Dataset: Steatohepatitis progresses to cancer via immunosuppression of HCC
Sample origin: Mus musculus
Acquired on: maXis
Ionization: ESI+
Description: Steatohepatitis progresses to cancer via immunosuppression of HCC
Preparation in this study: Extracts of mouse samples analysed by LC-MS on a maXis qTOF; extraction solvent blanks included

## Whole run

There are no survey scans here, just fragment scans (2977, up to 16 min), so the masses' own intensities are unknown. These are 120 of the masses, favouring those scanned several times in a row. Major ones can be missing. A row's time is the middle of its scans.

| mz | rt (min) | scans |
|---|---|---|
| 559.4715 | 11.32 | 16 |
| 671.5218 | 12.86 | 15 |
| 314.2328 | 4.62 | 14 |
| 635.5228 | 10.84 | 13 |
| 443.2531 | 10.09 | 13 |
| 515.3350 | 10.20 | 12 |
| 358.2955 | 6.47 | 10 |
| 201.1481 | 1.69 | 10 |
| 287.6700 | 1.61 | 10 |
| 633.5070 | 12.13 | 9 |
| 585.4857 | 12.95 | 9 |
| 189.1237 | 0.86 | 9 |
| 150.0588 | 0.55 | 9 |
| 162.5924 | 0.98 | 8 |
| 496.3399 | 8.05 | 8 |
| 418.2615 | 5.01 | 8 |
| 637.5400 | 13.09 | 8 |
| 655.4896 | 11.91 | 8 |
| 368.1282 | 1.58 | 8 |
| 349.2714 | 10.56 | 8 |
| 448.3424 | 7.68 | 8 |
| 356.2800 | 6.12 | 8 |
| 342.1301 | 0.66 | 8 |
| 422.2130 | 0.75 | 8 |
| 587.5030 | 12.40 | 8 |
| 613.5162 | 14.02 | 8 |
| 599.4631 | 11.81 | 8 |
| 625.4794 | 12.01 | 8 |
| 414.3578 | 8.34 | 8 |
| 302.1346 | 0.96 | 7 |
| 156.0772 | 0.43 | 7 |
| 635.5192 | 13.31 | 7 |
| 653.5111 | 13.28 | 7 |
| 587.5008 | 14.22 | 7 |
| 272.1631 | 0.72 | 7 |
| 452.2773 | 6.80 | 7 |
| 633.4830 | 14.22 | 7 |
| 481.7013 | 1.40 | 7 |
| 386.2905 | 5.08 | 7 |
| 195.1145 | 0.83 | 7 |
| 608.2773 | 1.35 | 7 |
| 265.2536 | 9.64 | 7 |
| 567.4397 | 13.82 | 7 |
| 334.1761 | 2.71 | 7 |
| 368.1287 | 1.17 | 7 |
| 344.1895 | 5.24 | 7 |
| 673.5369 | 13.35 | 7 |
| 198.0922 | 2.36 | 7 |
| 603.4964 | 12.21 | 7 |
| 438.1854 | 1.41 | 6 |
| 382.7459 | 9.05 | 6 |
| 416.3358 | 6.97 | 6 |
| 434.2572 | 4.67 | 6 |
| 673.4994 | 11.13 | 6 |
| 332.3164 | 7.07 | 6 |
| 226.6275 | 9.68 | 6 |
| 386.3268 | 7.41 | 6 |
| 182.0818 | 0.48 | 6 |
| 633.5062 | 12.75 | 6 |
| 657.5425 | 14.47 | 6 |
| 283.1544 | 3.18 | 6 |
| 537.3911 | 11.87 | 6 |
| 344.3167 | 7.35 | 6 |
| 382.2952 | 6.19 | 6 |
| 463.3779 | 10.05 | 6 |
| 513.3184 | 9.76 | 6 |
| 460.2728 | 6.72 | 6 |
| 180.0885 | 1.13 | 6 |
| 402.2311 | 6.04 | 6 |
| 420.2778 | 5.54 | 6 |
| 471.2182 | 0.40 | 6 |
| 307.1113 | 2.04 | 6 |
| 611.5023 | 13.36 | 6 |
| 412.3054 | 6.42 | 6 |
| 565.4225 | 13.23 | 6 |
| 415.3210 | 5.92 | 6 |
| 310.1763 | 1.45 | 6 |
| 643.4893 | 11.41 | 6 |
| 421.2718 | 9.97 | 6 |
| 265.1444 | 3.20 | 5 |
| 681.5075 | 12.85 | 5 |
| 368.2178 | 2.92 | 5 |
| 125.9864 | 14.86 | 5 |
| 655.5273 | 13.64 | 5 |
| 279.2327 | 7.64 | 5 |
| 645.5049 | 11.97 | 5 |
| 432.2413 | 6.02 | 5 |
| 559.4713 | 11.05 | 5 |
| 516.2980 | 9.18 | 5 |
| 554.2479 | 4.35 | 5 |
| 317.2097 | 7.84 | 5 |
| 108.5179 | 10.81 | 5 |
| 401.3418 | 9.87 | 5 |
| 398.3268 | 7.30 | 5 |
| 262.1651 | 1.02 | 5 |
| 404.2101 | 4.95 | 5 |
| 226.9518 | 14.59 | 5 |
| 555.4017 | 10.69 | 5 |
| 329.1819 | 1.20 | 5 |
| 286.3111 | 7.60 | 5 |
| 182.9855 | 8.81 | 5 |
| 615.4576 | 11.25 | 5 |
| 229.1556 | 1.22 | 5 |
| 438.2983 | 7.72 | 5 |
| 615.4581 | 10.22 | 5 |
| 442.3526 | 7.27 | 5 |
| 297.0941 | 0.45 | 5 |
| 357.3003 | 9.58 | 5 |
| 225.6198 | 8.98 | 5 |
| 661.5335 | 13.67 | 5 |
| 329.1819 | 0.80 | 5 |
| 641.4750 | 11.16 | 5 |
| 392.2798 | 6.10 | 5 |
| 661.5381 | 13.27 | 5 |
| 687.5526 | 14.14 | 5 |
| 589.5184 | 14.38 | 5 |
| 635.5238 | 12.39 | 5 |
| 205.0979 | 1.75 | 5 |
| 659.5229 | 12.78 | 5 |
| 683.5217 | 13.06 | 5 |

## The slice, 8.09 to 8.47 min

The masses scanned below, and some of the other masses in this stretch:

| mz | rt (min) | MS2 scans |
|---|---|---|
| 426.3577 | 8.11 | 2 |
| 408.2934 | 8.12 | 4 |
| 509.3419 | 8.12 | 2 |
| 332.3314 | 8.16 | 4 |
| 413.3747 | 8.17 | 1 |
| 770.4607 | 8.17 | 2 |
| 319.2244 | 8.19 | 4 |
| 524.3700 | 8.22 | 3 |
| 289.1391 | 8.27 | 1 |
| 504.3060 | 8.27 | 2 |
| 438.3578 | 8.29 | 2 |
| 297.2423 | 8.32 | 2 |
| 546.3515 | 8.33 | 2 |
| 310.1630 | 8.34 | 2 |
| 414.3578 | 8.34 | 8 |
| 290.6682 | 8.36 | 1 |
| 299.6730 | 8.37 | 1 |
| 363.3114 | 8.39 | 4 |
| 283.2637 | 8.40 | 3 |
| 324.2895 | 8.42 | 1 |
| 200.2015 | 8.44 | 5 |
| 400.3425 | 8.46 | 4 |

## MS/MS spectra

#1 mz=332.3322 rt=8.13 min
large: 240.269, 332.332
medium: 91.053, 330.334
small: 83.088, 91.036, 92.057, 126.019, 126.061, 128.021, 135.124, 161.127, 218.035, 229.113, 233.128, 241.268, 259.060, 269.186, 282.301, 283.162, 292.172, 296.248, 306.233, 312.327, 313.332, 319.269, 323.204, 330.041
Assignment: [M]+ of C23H42N; a weak lead is Benzyl-dimethyl-tetradecylammonium, CCCCCCCCCCCCCC[N+](C)(C)Cc1ccccc1 or something close to it.

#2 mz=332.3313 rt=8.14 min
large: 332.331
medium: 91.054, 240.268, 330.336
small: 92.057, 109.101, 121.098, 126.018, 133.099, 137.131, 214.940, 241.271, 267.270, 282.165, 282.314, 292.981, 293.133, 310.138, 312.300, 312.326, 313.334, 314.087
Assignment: [M]+ of C23H42N; a weak lead is Benzyl-dimethyl-tetradecylammonium, CCCCCCCCCCCCCC[N+](C)(C)Cc1ccccc1 or something close to it. A better scan would help confirm this. Estimated probability 0.53.
Fragment ions:
  91.054 C7H7+
  109.101 C8H13+
  240.268 C16H34N+ (loss of C7H8)
  332.331 precursor

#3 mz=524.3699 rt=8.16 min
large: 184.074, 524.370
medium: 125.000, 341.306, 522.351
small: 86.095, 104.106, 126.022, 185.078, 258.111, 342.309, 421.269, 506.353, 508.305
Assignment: Level 3: LPC 18:0 | C26H54NO7P | [M+H]+.
Fragment ions:
  125.000 C2H6O4P+
  184.074 C5H15NO4P+
  341.306 C21H41O3+
  524.370 precursor

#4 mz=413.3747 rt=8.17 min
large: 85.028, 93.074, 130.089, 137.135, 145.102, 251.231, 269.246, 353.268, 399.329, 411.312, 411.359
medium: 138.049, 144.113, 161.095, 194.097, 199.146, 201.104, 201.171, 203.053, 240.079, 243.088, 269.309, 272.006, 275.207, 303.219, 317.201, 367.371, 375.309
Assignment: Precursor loses CH2O2 to 367.371. By mass alone: 144.113 C6H14N3O+, 85.028 C4H5O2+.

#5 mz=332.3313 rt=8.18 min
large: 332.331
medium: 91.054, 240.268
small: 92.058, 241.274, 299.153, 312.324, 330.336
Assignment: Benzyl-dimethyl-tetradecylammonium, CCCCCCCCCCCCCC[N+](C)(C)Cc1ccccc1 or a close isomer (C23H42N, [M]+). Estimated probability 0.96. Likely class: Benzene and substituted derivatives.
Fragment ions:
  91.054 C7H7+
  240.268 C16H34N+ (loss of C7H8)
  332.331 precursor

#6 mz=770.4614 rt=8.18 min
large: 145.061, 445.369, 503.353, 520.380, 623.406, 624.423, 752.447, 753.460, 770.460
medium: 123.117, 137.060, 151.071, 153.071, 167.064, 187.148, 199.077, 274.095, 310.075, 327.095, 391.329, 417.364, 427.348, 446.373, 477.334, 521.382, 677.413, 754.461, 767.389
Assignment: By mass alone: 123.117 C9H15+.

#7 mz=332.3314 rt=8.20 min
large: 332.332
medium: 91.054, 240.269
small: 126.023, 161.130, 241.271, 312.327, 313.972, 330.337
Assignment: [M]+ of C23H42N; a weak lead is Benzyl-dimethyl-tetradecylammonium, CCCCCCCCCCCCCC[N+](C)(C)Cc1ccccc1 or something close to it. Estimated probability 0.54. Likely class: Benzene and substituted derivatives. A better scan would help confirm this.
Fragment ions:
  91.054 C7H7+
  240.269 C16H34N+ (loss of C7H8)
  332.332 precursor

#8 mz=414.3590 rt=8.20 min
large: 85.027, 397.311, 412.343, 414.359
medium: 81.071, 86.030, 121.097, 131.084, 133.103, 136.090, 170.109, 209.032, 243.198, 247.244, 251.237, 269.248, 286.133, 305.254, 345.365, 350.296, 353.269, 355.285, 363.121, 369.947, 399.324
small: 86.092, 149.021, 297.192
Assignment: Ion formula probably C24H48NO4+.

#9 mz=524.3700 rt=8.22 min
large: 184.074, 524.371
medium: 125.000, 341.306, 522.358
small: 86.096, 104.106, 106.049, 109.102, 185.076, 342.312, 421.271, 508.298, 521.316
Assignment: [M+H]+ of LPC 18:0, C26H54NO7P (rule-based lipid annotation).
Fragment ions:
  125.000 C2H6O4P+
  184.074 C5H15NO4P+
  341.306 C21H41O3+
  524.371 precursor

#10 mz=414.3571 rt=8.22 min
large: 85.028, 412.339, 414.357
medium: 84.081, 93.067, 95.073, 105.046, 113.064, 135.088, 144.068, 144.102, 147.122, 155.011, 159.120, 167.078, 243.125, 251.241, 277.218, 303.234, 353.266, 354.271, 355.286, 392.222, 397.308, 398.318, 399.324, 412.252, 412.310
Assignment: Lipid: CAR 17:0 (C24H47NO4, [M+H]+). Branching and the place of the chain on the backbone are not determined.
Fragment ions:
  84.081 C5H10N+
  85.028 C4H5O2+
  144.102 C7H14NO2+
  355.286 C21H39O4+ (loss of C3H9N)
  414.357 precursor

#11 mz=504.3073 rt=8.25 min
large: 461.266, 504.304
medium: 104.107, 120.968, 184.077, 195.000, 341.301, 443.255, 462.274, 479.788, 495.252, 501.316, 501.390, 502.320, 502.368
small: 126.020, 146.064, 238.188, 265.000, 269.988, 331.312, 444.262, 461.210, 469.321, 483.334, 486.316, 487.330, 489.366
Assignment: Likely the lipid LPE 18:0 (C23H48NO7P, [M+Na]+). Estimated probability 0.75.
Fragment ions:
  104.107 C5H14NO+
  120.968 C2H2O4P+
  184.077 C12H10NO+
  443.255 C21H41NaO6P+ (loss of C2H7NO)
  461.266 C21H43NaO7P+ (loss of C2H5N)
  504.304 precursor

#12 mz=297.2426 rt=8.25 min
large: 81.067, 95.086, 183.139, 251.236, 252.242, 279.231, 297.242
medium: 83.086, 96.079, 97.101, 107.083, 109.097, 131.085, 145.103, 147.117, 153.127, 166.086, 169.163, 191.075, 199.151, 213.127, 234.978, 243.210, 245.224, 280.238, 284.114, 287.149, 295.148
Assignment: The ion is C18H33O3+. Estimated probability 1.00.
Fragment ions:
  83.086 C6H11+
  95.086 C7H11+
  97.101 C7H13+
  131.085 C10H11+
  147.117 C11H15+
  153.127 C10H17O+
  183.139 C11H19O2+
  243.210 C18H27+ (loss of 3 H2O)
  251.236 C17H31O+ (loss of CH2O2)
  279.231 C18H31O2+ (loss of H2O)
  297.242 precursor

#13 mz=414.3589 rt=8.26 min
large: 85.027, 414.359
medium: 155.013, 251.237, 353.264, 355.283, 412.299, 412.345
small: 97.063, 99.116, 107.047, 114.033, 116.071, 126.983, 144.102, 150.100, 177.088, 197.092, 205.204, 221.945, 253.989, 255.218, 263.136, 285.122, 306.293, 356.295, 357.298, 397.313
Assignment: Level 3: CAR 17:0 | C24H47NO4 | [M+H]+. Branching and the place of the chain on the backbone are not determined.
Fragment ions:
  99.116 C7H15+
  116.071 C5H10NO2+
  144.102 C7H14NO2+
  251.237 C17H31O+
  355.283 C21H39O4+ (loss of C3H9N)
  357.298 C21H41O4+ (loss of C3H7N)
  414.359 precursor

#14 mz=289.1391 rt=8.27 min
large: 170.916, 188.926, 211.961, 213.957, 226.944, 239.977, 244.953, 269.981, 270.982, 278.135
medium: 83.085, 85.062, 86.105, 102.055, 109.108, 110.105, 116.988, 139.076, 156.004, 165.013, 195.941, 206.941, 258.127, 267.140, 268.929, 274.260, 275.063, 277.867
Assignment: By mass alone: 102.055 C4H8NO2+, 83.085 C6H11+.

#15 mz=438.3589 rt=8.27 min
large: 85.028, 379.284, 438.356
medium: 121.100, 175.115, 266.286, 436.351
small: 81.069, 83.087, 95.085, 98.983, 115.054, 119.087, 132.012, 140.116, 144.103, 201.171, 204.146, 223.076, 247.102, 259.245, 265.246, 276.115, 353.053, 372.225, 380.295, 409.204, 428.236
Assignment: Level 3: CAR 19:2 | C26H47NO4 | [M+H]+. Double-bond position and branching are not determined.
Fragment ions:
  81.069 C6H9+
  83.087 C6H11+
  85.028 C4H5O2+
  95.085 C7H11+
  115.054 C9H7+
  121.100 C9H13+
  144.103 C7H14NO2+
  266.286 C18H36N+
  379.284 C23H39O4+ (loss of C3H9N)
  438.356 precursor

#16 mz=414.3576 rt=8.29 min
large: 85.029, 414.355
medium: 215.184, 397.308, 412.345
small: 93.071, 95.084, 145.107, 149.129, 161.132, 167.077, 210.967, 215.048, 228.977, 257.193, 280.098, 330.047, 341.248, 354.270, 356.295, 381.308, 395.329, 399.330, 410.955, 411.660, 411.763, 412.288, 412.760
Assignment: The ion is C24H48NO4+. A better scan would help confirm this. Estimated probability 0.92.
Fragment ions:
  85.029 C4H5O2+
  161.132 C12H17+
  414.355 precursor

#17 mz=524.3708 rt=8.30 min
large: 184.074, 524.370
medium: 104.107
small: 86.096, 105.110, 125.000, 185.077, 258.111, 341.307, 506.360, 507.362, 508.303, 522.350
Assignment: Level 3: LPC 18:0 | C26H54NO7P | [M+H]+.
Fragment ions:
  104.107 C5H14NO+
  125.000 C2H6O4P+
  184.074 C5H15NO4P+
  341.307 C21H41O3+
  506.360 C26H53NO6P+ (loss of H2O)
  524.370 precursor

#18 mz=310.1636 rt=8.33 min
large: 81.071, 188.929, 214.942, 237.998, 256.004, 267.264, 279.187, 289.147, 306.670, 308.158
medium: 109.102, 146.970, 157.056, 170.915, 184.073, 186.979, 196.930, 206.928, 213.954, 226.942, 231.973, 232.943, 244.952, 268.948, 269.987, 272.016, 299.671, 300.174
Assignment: By mass alone: 109.102 C8H13+, 81.071 C6H9+.

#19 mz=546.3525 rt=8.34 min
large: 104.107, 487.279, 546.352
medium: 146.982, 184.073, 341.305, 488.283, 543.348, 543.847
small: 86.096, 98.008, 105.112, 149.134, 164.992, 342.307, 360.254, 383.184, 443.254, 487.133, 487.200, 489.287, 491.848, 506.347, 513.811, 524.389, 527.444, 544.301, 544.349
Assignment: Tentative: LPC 18:0 (C26H54NO7P, [M+Na]+). Branching and the place of the chain on the backbone are not determined. Compound class: lysophosphatidylcholine.
Fragment ions:
  86.096 C5H12N+
  104.107 C5H14NO+
  146.982 C2H5NaO4P+
  341.305 C21H41O3+
  487.279 C23H45NaO7P+ (loss of C3H9N)
  546.352 precursor

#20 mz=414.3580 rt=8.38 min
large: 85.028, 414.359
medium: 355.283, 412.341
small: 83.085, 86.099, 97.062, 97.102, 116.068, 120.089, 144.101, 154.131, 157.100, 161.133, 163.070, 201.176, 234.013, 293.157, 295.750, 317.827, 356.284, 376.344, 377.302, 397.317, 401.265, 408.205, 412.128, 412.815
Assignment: Lipid: CAR 17:0 (C24H47NO4, [M+H]+). The spectrum gives chain length, not branching or attachment site.
Fragment ions:
  83.085 C6H11+
  85.028 C4H5O2+
  97.102 C7H13+
  161.133 C12H17+
  355.283 C21H39O4+ (loss of C3H9N)
  376.344 C21H46NO4+ (loss of C3H2)
  414.359 precursor

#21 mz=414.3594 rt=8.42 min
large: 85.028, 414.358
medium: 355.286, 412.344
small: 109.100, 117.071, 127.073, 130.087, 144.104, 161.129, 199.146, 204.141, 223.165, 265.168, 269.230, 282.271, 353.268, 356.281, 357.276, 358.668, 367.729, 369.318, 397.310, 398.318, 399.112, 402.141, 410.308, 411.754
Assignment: Ion formula probably C24H48NO4+. Estimated probability 0.65. Likely class: Fatty Acyls.
Fragment ions:
  85.028 C4H5O2+
  117.071 C9H9+
  130.087 C6H12NO2+
  355.286 C21H39O4+ (loss of C3H9N)
  356.281 C20H38NO4+ (loss of C4H10)
  414.358 precursor

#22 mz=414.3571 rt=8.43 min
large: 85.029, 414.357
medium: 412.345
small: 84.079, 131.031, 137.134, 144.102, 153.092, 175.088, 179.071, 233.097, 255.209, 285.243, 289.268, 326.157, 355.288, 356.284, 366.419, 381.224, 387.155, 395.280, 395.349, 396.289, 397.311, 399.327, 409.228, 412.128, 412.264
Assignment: Level 3: CAR 17:0 | C24H47NO4 | [M+H]+.
Fragment ions:
  85.029 C4H5O2+
  144.102 C7H14NO2+
  153.092 C9H13O2+
  285.243 C17H33O3+
  414.357 precursor

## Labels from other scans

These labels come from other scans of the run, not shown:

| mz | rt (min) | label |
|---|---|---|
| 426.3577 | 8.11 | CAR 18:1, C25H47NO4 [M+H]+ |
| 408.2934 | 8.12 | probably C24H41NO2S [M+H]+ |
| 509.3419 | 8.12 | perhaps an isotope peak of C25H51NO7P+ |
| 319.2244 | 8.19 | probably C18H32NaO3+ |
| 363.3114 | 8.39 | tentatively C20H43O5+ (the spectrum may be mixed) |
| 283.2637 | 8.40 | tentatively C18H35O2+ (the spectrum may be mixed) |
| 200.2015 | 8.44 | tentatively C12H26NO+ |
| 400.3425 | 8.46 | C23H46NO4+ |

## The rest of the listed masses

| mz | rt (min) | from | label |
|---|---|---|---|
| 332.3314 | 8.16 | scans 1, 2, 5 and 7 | Benzyl-dimethyl-tetradecylammonium or an isomer, C23H42N [M]+, usually a lab contaminant |
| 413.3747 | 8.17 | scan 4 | no label |
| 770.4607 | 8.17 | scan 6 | no label |
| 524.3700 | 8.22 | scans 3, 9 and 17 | LPC 18:0, C26H54NO7P [M+H]+ |
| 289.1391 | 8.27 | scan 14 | no label |
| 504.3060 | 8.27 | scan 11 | likely LPE 18:0, C23H48NO7P [M+Na]+ |
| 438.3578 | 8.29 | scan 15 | CAR 19:2, C26H47NO4 [M+H]+ |
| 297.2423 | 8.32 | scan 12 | C18H33O3+ |
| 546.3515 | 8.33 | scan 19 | tentatively LPC 18:0 or an isomer, C26H54NO7P [M+Na]+ |
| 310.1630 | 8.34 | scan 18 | no label |
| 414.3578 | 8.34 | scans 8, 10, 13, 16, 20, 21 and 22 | CAR 17:0, C24H47NO4 [M+H]+ |
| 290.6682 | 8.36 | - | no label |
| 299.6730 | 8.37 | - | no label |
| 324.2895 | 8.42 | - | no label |